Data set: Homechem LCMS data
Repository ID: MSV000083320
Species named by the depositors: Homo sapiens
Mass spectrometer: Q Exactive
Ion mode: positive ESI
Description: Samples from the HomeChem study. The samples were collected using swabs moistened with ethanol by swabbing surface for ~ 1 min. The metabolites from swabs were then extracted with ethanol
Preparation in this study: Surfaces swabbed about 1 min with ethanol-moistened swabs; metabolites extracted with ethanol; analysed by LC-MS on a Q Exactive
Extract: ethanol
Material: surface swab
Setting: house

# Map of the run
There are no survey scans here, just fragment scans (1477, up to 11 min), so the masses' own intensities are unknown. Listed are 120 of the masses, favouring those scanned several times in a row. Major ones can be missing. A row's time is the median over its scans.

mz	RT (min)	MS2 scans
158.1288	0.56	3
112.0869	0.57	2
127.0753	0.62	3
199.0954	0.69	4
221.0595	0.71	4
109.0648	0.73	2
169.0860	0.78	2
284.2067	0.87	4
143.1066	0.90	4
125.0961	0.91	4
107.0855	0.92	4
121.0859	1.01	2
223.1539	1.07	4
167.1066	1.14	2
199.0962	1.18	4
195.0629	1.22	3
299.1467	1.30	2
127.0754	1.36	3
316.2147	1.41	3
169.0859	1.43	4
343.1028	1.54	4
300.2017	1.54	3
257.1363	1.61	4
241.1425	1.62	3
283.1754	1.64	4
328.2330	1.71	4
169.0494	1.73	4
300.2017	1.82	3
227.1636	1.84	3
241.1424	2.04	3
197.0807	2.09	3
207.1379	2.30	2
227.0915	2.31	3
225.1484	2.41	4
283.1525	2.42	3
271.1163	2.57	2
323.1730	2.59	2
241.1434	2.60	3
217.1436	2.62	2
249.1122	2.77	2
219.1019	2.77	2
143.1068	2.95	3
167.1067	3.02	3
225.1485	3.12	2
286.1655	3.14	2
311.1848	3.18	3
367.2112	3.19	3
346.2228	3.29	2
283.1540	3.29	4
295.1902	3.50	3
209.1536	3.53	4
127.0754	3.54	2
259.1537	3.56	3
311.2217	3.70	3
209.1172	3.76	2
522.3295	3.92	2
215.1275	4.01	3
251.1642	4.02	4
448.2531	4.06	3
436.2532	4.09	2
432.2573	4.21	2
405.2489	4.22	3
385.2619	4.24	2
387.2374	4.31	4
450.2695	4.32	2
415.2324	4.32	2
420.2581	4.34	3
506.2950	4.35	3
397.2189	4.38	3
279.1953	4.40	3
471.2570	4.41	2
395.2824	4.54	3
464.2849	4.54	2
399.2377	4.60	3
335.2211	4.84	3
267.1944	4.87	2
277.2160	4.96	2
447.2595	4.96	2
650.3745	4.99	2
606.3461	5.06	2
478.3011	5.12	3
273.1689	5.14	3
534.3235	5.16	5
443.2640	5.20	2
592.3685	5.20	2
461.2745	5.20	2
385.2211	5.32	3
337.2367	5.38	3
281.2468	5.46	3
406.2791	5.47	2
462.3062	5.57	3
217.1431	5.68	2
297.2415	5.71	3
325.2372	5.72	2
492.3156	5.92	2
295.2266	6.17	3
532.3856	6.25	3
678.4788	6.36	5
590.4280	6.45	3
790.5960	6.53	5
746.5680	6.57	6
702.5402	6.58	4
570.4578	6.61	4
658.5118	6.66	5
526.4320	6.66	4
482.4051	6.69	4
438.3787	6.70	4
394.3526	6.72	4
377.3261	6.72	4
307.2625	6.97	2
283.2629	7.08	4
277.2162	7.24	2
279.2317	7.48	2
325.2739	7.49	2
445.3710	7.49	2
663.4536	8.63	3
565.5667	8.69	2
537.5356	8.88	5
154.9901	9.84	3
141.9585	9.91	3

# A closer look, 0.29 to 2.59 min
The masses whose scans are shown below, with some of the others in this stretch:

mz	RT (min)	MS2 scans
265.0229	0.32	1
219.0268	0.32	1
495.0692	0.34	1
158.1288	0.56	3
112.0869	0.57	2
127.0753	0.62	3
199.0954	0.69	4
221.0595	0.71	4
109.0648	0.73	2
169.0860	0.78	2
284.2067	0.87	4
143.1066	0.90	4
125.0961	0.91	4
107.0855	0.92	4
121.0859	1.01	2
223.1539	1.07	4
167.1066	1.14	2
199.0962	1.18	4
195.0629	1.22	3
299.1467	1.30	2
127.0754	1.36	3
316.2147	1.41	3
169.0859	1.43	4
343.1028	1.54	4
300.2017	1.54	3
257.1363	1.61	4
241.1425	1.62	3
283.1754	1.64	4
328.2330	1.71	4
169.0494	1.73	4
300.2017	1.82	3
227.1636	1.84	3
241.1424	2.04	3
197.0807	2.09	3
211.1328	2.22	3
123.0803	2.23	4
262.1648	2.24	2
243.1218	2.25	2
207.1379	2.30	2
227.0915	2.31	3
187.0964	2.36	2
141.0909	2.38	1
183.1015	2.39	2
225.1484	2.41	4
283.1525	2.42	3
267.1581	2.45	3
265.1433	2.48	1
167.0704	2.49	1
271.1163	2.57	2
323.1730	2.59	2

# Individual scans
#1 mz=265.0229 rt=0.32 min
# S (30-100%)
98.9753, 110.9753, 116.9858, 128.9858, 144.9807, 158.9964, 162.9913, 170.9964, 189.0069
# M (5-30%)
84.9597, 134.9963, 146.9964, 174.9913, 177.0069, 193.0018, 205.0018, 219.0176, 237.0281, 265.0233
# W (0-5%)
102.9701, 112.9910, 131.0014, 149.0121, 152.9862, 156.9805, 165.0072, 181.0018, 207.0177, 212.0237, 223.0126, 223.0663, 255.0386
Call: Reads as calcium adduct ion (CaC7H13O8+).

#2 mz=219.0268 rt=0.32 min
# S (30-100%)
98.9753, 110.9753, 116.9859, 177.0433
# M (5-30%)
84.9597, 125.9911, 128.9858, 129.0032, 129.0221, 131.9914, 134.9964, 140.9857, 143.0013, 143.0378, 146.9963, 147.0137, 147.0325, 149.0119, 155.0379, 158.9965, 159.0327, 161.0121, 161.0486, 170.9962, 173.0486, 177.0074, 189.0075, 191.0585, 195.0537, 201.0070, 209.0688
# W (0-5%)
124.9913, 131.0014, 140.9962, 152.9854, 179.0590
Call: Ion formula probably C6H12KO6+. The call may need more than this one scan. Much of the strong signal is not assigned to this ion.

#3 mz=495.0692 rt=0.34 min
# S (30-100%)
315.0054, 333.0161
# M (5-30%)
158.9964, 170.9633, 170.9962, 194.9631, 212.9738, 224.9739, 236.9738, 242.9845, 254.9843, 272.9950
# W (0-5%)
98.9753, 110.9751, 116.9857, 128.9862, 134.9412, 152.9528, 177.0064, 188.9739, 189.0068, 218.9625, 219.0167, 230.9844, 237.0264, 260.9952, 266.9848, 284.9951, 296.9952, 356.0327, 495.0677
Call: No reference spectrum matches. Formula: undetermined. Mass differences fit C6H10O5 to 333.0161, C6H12O6 to 315.0054.

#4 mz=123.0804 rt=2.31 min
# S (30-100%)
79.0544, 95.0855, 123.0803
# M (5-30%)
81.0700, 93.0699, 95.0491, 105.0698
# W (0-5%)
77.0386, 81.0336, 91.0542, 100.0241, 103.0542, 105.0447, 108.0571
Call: Ion formula C8H11O+; adduct and structure open.
Peaks: 105.0698 C8H9+ (H2O lost); 95.0855 C7H11+ (CO lost); 95.0491 C6H7O+ (C2H4 lost); 93.0699 C7H9+ (CH2O lost); 81.0700 C6H9+ (C2H2O lost); 79.0544 C6H7+ (C2H4O lost)

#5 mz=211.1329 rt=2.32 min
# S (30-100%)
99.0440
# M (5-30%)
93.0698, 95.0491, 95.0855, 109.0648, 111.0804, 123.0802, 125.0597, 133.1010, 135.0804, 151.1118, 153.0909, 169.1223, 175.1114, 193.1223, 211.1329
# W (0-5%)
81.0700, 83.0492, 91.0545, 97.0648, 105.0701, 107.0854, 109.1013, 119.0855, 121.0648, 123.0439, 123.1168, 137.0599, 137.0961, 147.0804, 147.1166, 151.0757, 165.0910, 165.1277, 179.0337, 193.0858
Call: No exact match. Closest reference: Dihydrojasmonic Acid, CCCCCC1C(=O)CCC1CC(=O)O ([M+H-H2O]+ 195.1380), shifted by +15.9949 (+O). (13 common, 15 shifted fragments) That gives C12H19O3+. Treat the relationship as a lead only.
Peaks: 211.1329 precursor; 193.1223 C12H17O2+ (H2O lost); 175.1114 C12H15O+ (2 H2O lost); 169.1223 C10H17O2+ (C2H2O lost); 165.1277 C11H17O+ (CH2O2 lost); 153.0909 C9H13O2+ (C3H6O lost); 151.1118 C10H15O+ (C2H4O2 lost); 151.0757 C9H11O2+ (C3H8O lost); 147.0804 C10H11O+; 137.0961 C9H13O+ (C3H6O2 lost); 137.0599 C8H9O2+ (C4H10O lost); 133.1010 C10H13+ (C2H6O3 lost); 125.0597 C7H9O2+ (C5H10O lost); 123.0439 C7H7O2+ (C5H12O lost); 121.0648 C8H9O+ (C4H10O2 lost); 119.0855 C9H11+ (C3H8O3 lost); 111.0804 C7H11O+ (C5H8O2 lost); 109.1013 C8H13+ (C4H6O3 lost); 109.0648 C7H9O+ (C5H10O2 lost); 107.0854 C8H11+ (C4H8O3 lost); 105.0701 C8H9+ (C4H10O3 lost); 99.0440 C5H7O2+ (C7H12O lost); 97.0648 C6H9O+ (C6H10O2 lost); 95.0855 C7H11+ (C5H8O3 lost); 95.0491 C6H7O+ (C6H12O2 lost); 93.0698 C7H9+ (C5H10O3 lost); 91.0545 C7H7+ (C5H12O3 lost); 83.0492 C5H7O+ (C7H12O2 lost); 81.0700 C6H9+ (C6H10O3 lost)

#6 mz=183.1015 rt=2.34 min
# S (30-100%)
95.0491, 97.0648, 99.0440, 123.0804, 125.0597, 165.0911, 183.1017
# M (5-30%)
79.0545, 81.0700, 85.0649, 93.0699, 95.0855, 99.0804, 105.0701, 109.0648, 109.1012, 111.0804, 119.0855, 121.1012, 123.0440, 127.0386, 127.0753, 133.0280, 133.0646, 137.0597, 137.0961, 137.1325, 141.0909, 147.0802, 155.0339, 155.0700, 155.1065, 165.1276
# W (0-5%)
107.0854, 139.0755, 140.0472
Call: Ion formula C10H15O3+; adduct and structure open.
Peaks: 183.1017 precursor; 165.0911 C10H13O2+ (H2O lost); 155.1065 C9H15O2+ (CO lost); 155.0700 C8H11O3+ (C2H4 lost); 147.0802 C10H11O+ (2 H2O lost); 141.0909 C8H13O2+ (C2H2O lost); 139.0755 C8H11O2+ (C2H4O lost); 137.0961 C9H13O+ (CH2O2 lost); 137.0597 C8H9O2+ (C2H6O lost); 133.0646 C9H9O+; 127.0753 C7H11O2+ (C3H4O lost); 127.0386 C6H7O3+ (C4H8 lost); 125.0597 C7H9O2+ (C3H6O lost); 123.0440 C7H7O2+ (C3H8O lost); 119.0855 C9H11+ (CH2O2 + H2O lost); 111.0804 C7H11O+ (C3H4O2 lost); 109.1012 C8H13+ (C2H2O3 lost); 109.0648 C7H9O+ (C3H6O2 lost); 107.0854 C8H11+ (C2H4O3 lost); 105.0701 C8H9+ (C2H6O3 lost); 99.0804 C6H11O+ (C4H4O2 lost); 99.0440 C5H7O2+ (C5H8O lost); 97.0648 C6H9O+ (C4H6O2 lost); 95.0855 C7H11+ (C3H4O3 lost); 95.0491 C6H7O+ (C4H8O2 lost); 93.0699 C7H9+ (C3H6O3 lost); 85.0649 C5H9O+ (C5H6O2 lost); 81.0700 C6H9+ (C4H6O3 lost); 79.0545 C6H7+ (C4H8O3 lost)

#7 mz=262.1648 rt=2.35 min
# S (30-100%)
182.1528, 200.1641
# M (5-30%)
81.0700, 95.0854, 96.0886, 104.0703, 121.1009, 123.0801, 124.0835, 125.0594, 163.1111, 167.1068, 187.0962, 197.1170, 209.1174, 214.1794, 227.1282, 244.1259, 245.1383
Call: Ion formula C12H24NO5+; adduct and structure open.
Peaks: 245.1383 C12H21O5+ (NH3 lost); 227.1282 C12H19O4+ (H2O + NH3 lost); 209.1174 C12H17O3+ (2 H2O + NH3 lost); 200.1641 C11H22NO2+ (CH2O3 lost); 197.1170 C11H17O3+; 187.0962 C9H15O4+ (C3H9NO lost); 167.1068 C10H15O2+; 163.1111 C11H15O+; 125.0594 C7H9O2+; 95.0854 C7H11+ (C5H13NO5 lost); 81.0700 C6H9+ (C6H15NO5 lost)

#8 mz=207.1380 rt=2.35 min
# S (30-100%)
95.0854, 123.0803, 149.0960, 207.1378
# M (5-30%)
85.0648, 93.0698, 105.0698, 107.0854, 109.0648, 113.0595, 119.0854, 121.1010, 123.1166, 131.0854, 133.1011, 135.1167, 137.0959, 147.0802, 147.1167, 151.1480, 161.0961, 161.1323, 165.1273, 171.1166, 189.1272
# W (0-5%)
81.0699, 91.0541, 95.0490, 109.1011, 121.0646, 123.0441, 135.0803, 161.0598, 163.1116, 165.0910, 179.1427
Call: Ion formula C13H19O2+; adduct and structure open.
Peaks: 207.1378 precursor; 189.1272 C13H17O+ (H2O lost); 179.1427 C12H19O+ (CO lost); 171.1166 C13H15+ (2 H2O lost); 165.1273 C11H17O+ (C2H2O lost); 165.0910 C10H13O2+ (C3H6 lost); 161.1323 C12H17+ (CH2O2 lost); 161.0961 C11H13O+ (C2H6O lost); 151.1480 C11H19+ (C2O2 lost); 149.0960 C10H13O+ (C3H6O lost); 147.1167 C11H15+ (C2H4O2 lost); 147.0802 C10H11O+ (C3H8O lost); 137.0959 C9H13O+ (C4H6O lost); 135.1167 C10H15+ (C3H4O2 lost); 133.1011 C10H13+ (C3H6O2 lost); 131.0854 C10H11+ (C3H8O2 lost); 123.1166 C9H15+ (C4H4O2 lost); 121.0646 C8H9O+ (C5H10O lost); 119.0854 C9H11+ (C4H8O2 lost); 113.0595 C6H9O2+ (C7H10 lost); 109.0648 C7H9O+ (C6H10O lost); 107.0854 C8H11+ (C5H8O2 lost); 105.0698 C8H9+ (C5H10O2 lost); 95.0854 C7H11+ (C6H8O2 lost); 95.0490 C6H7O+ (C7H12O lost); 93.0698 C7H9+ (C6H10O2 lost); 91.0541 C7H7+ (C6H12O2 lost); 85.0648 C5H9O+ (C8H10O lost); 81.0699 C6H9+ (C7H10O2 lost)

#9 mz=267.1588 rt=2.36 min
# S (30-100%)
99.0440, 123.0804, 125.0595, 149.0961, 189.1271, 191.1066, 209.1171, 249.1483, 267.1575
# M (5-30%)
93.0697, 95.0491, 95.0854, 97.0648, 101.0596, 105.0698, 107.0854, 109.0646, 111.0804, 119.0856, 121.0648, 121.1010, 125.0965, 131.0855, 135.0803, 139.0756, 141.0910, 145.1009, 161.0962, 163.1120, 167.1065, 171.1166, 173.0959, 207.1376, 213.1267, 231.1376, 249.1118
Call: Ion formula C15H23O4+; adduct and structure open.
Peaks: 267.1575 precursor; 249.1483 C15H21O3+ (H2O lost); 231.1376 C15H19O2+ (2 H2O lost); 213.1267 C15H17O+ (3 H2O lost); 209.1171 C12H17O3+ (C3H6O lost); 207.1376 C13H19O2+ (C2H4O2 lost); 191.1066 C12H15O2+ (C3H8O2 lost); 189.1271 C13H17O+ (C2H6O3 lost); 173.0959 C12H13O+; 171.1166 C13H15+; 167.1065 C10H15O2+ (C5H8O2 lost); 163.1120 C11H15O+ (C4H8O3 lost); 161.0962 C11H13O+ (C4H10O3 lost); 149.0961 C10H13O+ (C5H10O3 lost); 145.1009 C11H13+ (C4H10O4 lost); 141.0910 C8H13O2+ (C7H10O2 lost); 139.0756 C8H11O2+ (C7H12O2 lost); 131.0855 C10H11+ (C5H12O4 lost); 125.0595 C7H9O2+ (C8H14O2 lost); 121.0648 C8H9O+ (C7H14O3 lost); 119.0856 C9H11+ (C6H12O4 lost); 111.0804 C7H11O+ (C8H12O3 lost); 109.0646 C7H9O+ (C8H14O3 lost); 107.0854 C8H11+ (C7H12O4 lost); 105.0698 C8H9+ (C7H14O4 lost); 101.0596 C5H9O2+ (C10H14O2 lost); 99.0440 C5H7O2+ (C10H16O2 lost); 97.0648 C6H9O+ (C9H14O3 lost); 95.0854 C7H11+ (C8H12O4 lost); 95.0491 C6H7O+ (C9H16O3 lost); 93.0697 C7H9+ (C8H14O4 lost)

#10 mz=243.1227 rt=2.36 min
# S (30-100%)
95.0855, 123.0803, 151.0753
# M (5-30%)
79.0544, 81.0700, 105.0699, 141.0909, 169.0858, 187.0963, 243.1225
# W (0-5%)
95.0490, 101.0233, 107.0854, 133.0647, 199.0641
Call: Ion formula C12H19O5+; adduct and structure open.
Peaks: 243.1225 precursor; 187.0963 C9H15O4+ (C3H4O lost); 169.0858 C9H13O3+ (C3H6O2 lost); 151.0753 C9H11O2+ (C3H8O3 lost); 141.0909 C8H13O2+ (C4H6O3 lost); 105.0699 C8H9+ (C4H10O5 lost); 95.0855 C7H11+ (C5H8O5 lost); 81.0700 C6H9+ (C6H10O5 lost); 79.0544 C6H7+ (C6H12O5 lost)

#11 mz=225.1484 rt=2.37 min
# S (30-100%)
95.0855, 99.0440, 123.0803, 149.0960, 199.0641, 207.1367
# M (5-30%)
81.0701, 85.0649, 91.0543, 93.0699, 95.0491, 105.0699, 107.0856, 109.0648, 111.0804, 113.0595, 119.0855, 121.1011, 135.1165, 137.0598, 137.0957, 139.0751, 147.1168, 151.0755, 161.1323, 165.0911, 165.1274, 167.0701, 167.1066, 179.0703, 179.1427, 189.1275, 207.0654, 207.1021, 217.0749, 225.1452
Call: C13H21O3+; most likely C13H20O3 as [M+H]+. No structure assigned.
Peaks: 189.1275 C13H17O+ (2 H2O lost); 179.1427 C12H19O+ (CH2O2 lost); 167.1066 C10H15O2+ (C3H6O lost); 167.0701 C9H11O3+ (C4H10 lost); 165.1274 C11H17O+ (C2H4O2 lost); 165.0911 C10H13O2+ (C3H8O lost); 161.1323 C12H17+ (CH2O2 + H2O lost); 151.0755 C9H11O2+ (C4H10O lost); 149.0960 C10H13O+ (C3H8O2 lost); 147.1168 C11H15+ (C2H6O3 lost); 139.0751 C8H11O2+ (C5H10O lost); 137.0957 C9H13O+ (C4H8O2 lost); 137.0598 C8H9O2+ (C5H12O lost); 135.1165 C10H15+ (C3H6O3 lost); 119.0855 C9H11+ (C4H10O3 lost); 113.0595 C6H9O2+ (C7H12O lost); 111.0804 C7H11O+ (C6H10O2 lost); 109.0648 C7H9O+ (C6H12O2 lost); 107.0856 C8H11+ (C5H10O3 lost); 105.0699 C8H9+ (C5H12O3 lost); 99.0440 C5H7O2+ (C8H14O lost); 95.0855 C7H11+ (C6H10O3 lost); 95.0491 C6H7O+ (C7H14O2 lost); 93.0699 C7H9+ (C6H12O3 lost); 91.0543 C7H7+ (C6H14O3 lost); 85.0649 C5H9O+ (C8H12O2 lost); 81.0701 C6H9+ (C7H12O3 lost)

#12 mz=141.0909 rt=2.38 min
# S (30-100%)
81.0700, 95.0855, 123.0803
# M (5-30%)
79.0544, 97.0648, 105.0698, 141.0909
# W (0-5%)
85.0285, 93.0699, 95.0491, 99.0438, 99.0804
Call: Ion formula C8H13O2+; adduct and structure open.
Peaks: 141.0909 precursor; 105.0698 C8H9+ (2 H2O lost); 97.0648 C6H9O+ (C2H4O lost); 95.0855 C7H11+ (CH2O2 lost); 81.0700 C6H9+ (C2H4O2 lost); 79.0544 C6H7+ (C2H6O2 lost)

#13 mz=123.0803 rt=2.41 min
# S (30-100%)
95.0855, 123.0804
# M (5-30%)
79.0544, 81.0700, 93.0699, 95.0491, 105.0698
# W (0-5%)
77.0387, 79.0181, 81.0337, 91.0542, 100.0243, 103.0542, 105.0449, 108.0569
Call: Ion formula C8H11O+; adduct and structure open.
Peaks: 105.0698 C8H9+ (H2O lost); 95.0855 C7H11+ (CO lost); 95.0491 C6H7O+ (C2H4 lost); 93.0699 C7H9+ (CH2O lost); 81.0700 C6H9+ (C2H2O lost); 81.0337 C5H5O+ (C3H6 lost); 79.0544 C6H7+ (C2H4O lost)

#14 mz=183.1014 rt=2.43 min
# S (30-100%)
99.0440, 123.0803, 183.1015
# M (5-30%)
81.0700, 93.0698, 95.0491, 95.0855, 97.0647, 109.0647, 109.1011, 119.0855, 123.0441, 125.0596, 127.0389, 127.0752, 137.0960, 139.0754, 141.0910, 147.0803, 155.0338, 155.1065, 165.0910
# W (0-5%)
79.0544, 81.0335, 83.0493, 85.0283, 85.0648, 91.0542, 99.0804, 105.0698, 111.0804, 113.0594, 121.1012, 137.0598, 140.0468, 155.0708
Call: Ion formula C10H15O3+; adduct and structure open.
Peaks: 183.1015 precursor; 165.0910 C10H13O2+ (H2O lost); 155.1065 C9H15O2+ (CO lost); 147.0803 C10H11O+ (2 H2O lost); 141.0910 C8H13O2+ (C2H2O lost); 139.0754 C8H11O2+ (C2H4O lost); 137.0960 C9H13O+ (CH2O2 lost); 127.0752 C7H11O2+ (C3H4O lost); 127.0389 C6H7O3+ (C4H8 lost); 125.0596 C7H9O2+ (C3H6O lost); 123.0441 C7H7O2+ (C3H8O lost); 119.0855 C9H11+ (CH2O2 + H2O lost); 109.1011 C8H13+ (C2H2O3 lost); 109.0647 C7H9O+ (C3H6O2 lost); 105.0698 C8H9+ (C2H6O3 lost); 99.0440 C5H7O2+ (C5H8O lost); 97.0647 C6H9O+ (C4H6O2 lost); 95.0855 C7H11+ (C3H4O3 lost); 95.0491 C6H7O+ (C4H8O2 lost); 93.0698 C7H9+ (C3H6O3 lost); 81.0700 C6H9+ (C4H6O3 lost)

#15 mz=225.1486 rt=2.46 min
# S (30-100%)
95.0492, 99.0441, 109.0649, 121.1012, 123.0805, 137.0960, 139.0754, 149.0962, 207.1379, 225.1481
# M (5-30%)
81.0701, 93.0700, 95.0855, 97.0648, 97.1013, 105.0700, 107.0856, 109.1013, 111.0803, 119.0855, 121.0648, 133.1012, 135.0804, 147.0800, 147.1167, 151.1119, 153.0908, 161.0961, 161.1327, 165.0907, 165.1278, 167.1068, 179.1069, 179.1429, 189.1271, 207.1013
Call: C13H21O3+; most likely C13H20O3 as [M+H]+. No structure assigned.
Peaks: 225.1481 precursor; 207.1379 C13H19O2+ (H2O lost); 189.1271 C13H17O+ (2 H2O lost); 179.1429 C12H19O+ (CH2O2 lost); 179.1069 C11H15O2+ (C2H6O lost); 167.1068 C10H15O2+ (C3H6O lost); 165.1278 C11H17O+ (C2H4O2 lost); 165.0907 C10H13O2+ (C3H8O lost); 161.1327 C12H17+ (CH2O2 + H2O lost); 161.0961 C11H13O+; 153.0908 C9H13O2+ (C4H8O lost); 151.1119 C10H15O+ (C3H6O2 lost); 149.0962 C10H13O+ (C3H8O2 lost); 147.1167 C11H15+ (C2H6O3 lost); 147.0800 C10H11O+; 139.0754 C8H11O2+ (C5H10O lost); 137.0960 C9H13O+ (C4H8O2 lost); 133.1012 C10H13+ (C3H8O3 lost); 121.0648 C8H9O+ (C5H12O2 lost); 119.0855 C9H11+ (C4H10O3 lost); 111.0803 C7H11O+ (C6H10O2 lost); 109.1013 C8H13+ (C5H8O3 lost); 109.0649 C7H9O+ (C6H12O2 lost); 107.0856 C8H11+ (C5H10O3 lost); 105.0700 C8H9+ (C5H12O3 lost); 99.0441 C5H7O2+ (C8H14O lost); 97.1013 C7H13+ (C6H8O3 lost); 97.0648 C6H9O+ (C7H12O2 lost); 95.0855 C7H11+ (C6H10O3 lost); 95.0492 C6H7O+ (C7H14O2 lost); 93.0700 C7H9+ (C6H12O3 lost); 81.0701 C6H9+ (C7H12O3 lost)

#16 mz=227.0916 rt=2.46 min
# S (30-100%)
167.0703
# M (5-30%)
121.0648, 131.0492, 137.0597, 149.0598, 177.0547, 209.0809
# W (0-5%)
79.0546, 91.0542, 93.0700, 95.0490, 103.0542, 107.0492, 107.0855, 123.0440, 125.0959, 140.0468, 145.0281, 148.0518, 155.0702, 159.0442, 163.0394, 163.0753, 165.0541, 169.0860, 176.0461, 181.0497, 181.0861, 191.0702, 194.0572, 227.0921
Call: C11H15O5+; most likely C11H14O5 as [M+H]+. No structure assigned.
Peaks: 227.0921 precursor; 209.0809 C11H13O4+ (H2O lost); 177.0547 C10H9O3+; 167.0703 C9H11O3+ (C2H4O2 lost); 159.0442 C10H7O2+; 149.0598 C9H9O2+ (C2H6O3 lost); 137.0597 C8H9O2+ (C3H6O3 lost); 131.0492 C9H7O+; 121.0648 C8H9O+ (C3H6O4 lost)

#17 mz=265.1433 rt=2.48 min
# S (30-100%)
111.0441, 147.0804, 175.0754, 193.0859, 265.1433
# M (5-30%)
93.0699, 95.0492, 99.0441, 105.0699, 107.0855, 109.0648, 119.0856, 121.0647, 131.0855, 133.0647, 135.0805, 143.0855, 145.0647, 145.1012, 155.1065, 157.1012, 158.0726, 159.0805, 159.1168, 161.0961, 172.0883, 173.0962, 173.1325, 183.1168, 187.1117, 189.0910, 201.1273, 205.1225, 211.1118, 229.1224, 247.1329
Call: Ion formula C15H21O4+; adduct and structure open.
Peaks: 265.1433 precursor; 247.1329 C15H19O3+ (H2O lost); 229.1224 C15H17O2+ (2 H2O lost); 211.1118 C15H15O+ (3 H2O lost); 205.1225 C13H17O2+ (C2H4O2 lost); 201.1273 C14H17O+ (CH2O2 + H2O lost); 193.0859 C11H13O3+ (C4H8O lost); 189.0910 C12H13O2+ (C3H8O2 lost); 187.1117 C13H15O+ (C2H6O3 lost); 183.1168 C14H15+; 175.0754 C11H11O2+ (C4H10O2 lost); 173.1325 C13H17+ (C2H4O4 lost); 173.0962 C12H13O+ (C3H8O3 lost); 172.0883 C12H12O+•; 161.0961 C11H13O+ (C4H8O3 lost); 159.1168 C12H15+ (C3H6O4 lost); 159.0805 C11H11O+ (C4H10O3 lost); 158.0726 C11H10O+•; 157.1012 C12H13+ (C3H8O4 lost); 155.1065 C9H15O2+ (C6H6O2 lost); 147.0804 C10H11O+ (C5H10O3 lost); 145.1012 C11H13+ (C4H8O4 lost); 145.0647 C10H9O+ (C5H12O3 lost); 143.0855 C11H11+ (C4H10O4 lost); 133.0647 C9H9O+ (C6H12O3 lost); 131.0855 C10H11+ (C5H10O4 lost); 121.0647 C8H9O+ (C7H12O3 lost); 119.0856 C9H11+ (C6H10O4 lost); 111.0441 C6H7O2+ (C9H14O2 lost); 109.0648 C7H9O+ (C8H12O3 lost); 107.0855 C8H11+ (C7H10O4 lost); 105.0699 C8H9+ (C7H12O4 lost); 99.0441 C5H7O2+ (C10H14O2 lost); 95.0492 C6H7O+ (C9H14O3 lost); 93.0699 C7H9+ (C8H12O4 lost)

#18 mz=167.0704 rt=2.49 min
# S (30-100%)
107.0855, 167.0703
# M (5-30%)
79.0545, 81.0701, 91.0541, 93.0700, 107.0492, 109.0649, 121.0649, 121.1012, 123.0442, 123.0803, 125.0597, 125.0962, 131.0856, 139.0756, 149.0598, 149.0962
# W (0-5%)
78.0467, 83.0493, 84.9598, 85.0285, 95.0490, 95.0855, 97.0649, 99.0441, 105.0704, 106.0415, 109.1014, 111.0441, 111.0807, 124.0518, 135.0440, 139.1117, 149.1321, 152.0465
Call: Ion formula C9H11O3+; adduct and structure open.
Peaks: 167.0703 precursor; 149.0598 C9H9O2+ (H2O lost); 139.0756 C8H11O2+ (CO lost); 135.0440 C8H7O2+ (CH4O lost); 125.0597 C7H9O2+ (C2H2O lost); 123.0442 C7H7O2+ (C2H4O lost); 121.0649 C8H9O+ (CH2O2 lost); 111.0807 C7H11O+ (C2O2 lost); 111.0441 C6H7O2+ (C3H4O lost); 109.0649 C7H9O+ (C2H2O2 lost); 107.0492 C7H7O+ (C2H4O2 lost); 105.0704 C8H9+ (CH2O3 lost); 99.0441 C5H7O2+ (C4H4O lost); 97.0649 C6H9O+ (C3H2O2 lost); 95.0855 C7H11+ (C2O3 lost); 95.0490 C6H7O+ (C3H4O2 lost); 93.0700 C7H9+ (C2H2O3 lost); 91.0541 C7H7+ (C2H4O3 lost); 85.0285 C4H5O2+ (C5H6O lost); 83.0493 C5H7O+ (C4H4O2 lost); 81.0701 C6H9+ (C3H2O3 lost); 79.0545 C6H7+ (C3H4O3 lost)

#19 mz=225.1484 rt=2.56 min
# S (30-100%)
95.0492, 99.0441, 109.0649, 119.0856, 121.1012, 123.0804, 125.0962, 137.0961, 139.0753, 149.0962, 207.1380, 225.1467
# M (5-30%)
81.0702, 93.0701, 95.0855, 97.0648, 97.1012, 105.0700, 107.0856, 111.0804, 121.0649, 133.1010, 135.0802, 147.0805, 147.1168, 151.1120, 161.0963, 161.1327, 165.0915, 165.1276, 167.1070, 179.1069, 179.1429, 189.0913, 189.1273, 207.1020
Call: C13H21O3+; most likely C13H20O3 as [M+H]+. No structure assigned.
Peaks: 225.1467 precursor; 207.1380 C13H19O2+ (H2O lost); 189.1273 C13H17O+ (2 H2O lost); 179.1429 C12H19O+ (CH2O2 lost); 179.1069 C11H15O2+ (C2H6O lost); 167.1070 C10H15O2+ (C3H6O lost); 165.1276 C11H17O+ (C2H4O2 lost); 165.0915 C10H13O2+ (C3H8O lost); 161.1327 C12H17+ (CH2O2 + H2O lost); 161.0963 C11H13O+; 151.1120 C10H15O+ (C3H6O2 lost); 149.0962 C10H13O+ (C3H8O2 lost); 147.1168 C11H15+ (C2H6O3 lost); 147.0805 C10H11O+; 139.0753 C8H11O2+ (C5H10O lost); 137.0961 C9H13O+ (C4H8O2 lost); 133.1010 C10H13+ (C3H8O3 lost); 121.0649 C8H9O+ (C5H12O2 lost); 119.0856 C9H11+ (C4H10O3 lost); 111.0804 C7H11O+ (C6H10O2 lost); 109.0649 C7H9O+ (C6H12O2 lost); 107.0856 C8H11+ (C5H10O3 lost); 105.0700 C8H9+ (C5H12O3 lost); 99.0441 C5H7O2+ (C8H14O lost); 97.1012 C7H13+ (C6H8O3 lost); 97.0648 C6H9O+ (C7H12O2 lost); 95.0855 C7H11+ (C6H10O3 lost); 95.0492 C6H7O+ (C7H14O2 lost); 93.0701 C7H9+ (C6H12O3 lost); 81.0702 C6H9+ (C7H12O3 lost)

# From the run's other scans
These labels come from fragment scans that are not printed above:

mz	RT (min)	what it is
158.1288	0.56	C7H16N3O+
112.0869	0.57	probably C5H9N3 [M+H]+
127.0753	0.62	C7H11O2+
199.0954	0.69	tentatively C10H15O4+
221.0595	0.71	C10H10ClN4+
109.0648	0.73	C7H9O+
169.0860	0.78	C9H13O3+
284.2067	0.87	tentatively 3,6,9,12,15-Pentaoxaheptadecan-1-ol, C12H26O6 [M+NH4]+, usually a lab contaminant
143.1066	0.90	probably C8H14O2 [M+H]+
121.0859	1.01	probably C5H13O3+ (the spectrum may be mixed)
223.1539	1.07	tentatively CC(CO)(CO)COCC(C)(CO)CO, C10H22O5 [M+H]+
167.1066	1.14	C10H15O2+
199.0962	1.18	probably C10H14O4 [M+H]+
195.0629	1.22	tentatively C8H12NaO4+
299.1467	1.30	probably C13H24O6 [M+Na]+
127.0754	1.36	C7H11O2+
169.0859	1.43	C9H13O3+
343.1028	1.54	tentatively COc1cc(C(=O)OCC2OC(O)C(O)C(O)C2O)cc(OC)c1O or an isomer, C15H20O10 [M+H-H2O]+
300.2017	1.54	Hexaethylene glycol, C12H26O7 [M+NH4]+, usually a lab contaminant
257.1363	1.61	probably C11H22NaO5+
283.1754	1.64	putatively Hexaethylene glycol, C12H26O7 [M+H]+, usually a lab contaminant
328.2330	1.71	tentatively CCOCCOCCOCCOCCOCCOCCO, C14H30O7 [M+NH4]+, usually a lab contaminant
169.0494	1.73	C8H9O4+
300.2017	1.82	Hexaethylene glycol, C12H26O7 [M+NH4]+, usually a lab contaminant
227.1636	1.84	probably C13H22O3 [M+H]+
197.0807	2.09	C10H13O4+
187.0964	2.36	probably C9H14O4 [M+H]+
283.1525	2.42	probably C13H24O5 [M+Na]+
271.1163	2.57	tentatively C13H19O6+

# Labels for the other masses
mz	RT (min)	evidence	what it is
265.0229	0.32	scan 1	probably a calcium adduct ion
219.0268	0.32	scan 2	tentatively C6H12KO6+ (the spectrum may be mixed)
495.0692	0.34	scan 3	unassigned
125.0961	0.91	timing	probably [M+H-H2O]+ of the molecule that gives 143.1066 (C8H14O2)
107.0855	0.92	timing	probably [M+H-2H2O]+ of the molecule that gives 143.1066 (C8H14O2)
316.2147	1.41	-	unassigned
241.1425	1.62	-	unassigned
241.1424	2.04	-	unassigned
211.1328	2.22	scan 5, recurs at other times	C12H19O3+ (perhaps background, or a peak's tail)
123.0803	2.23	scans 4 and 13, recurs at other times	C8H11O+ (perhaps background, or a peak's tail)
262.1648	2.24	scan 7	C12H24NO5+
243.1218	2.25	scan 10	C12H19O5+
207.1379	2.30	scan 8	C13H19O2+
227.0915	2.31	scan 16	probably C11H14O5 [M+H]+
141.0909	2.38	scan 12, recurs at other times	C8H13O2+ (perhaps background, or a peak's tail)
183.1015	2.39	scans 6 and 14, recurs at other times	C10H15O3+ (perhaps background, or a peak's tail)
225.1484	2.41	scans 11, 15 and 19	probably C13H20O3 [M+H]+
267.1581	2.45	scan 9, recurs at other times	C15H23O4+ (perhaps background, or a peak's tail)
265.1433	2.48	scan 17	C15H21O4+
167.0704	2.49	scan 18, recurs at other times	C9H11O3+ (perhaps background, or a peak's tail)
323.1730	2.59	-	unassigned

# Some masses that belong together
- At 0.90 min, 3 masses probably come from one molecule, C8H14O2: 143.1066 [M+H]+, 125.0961 [M+H-H2O]+ and 107.0855 [M+H-2H2O]+.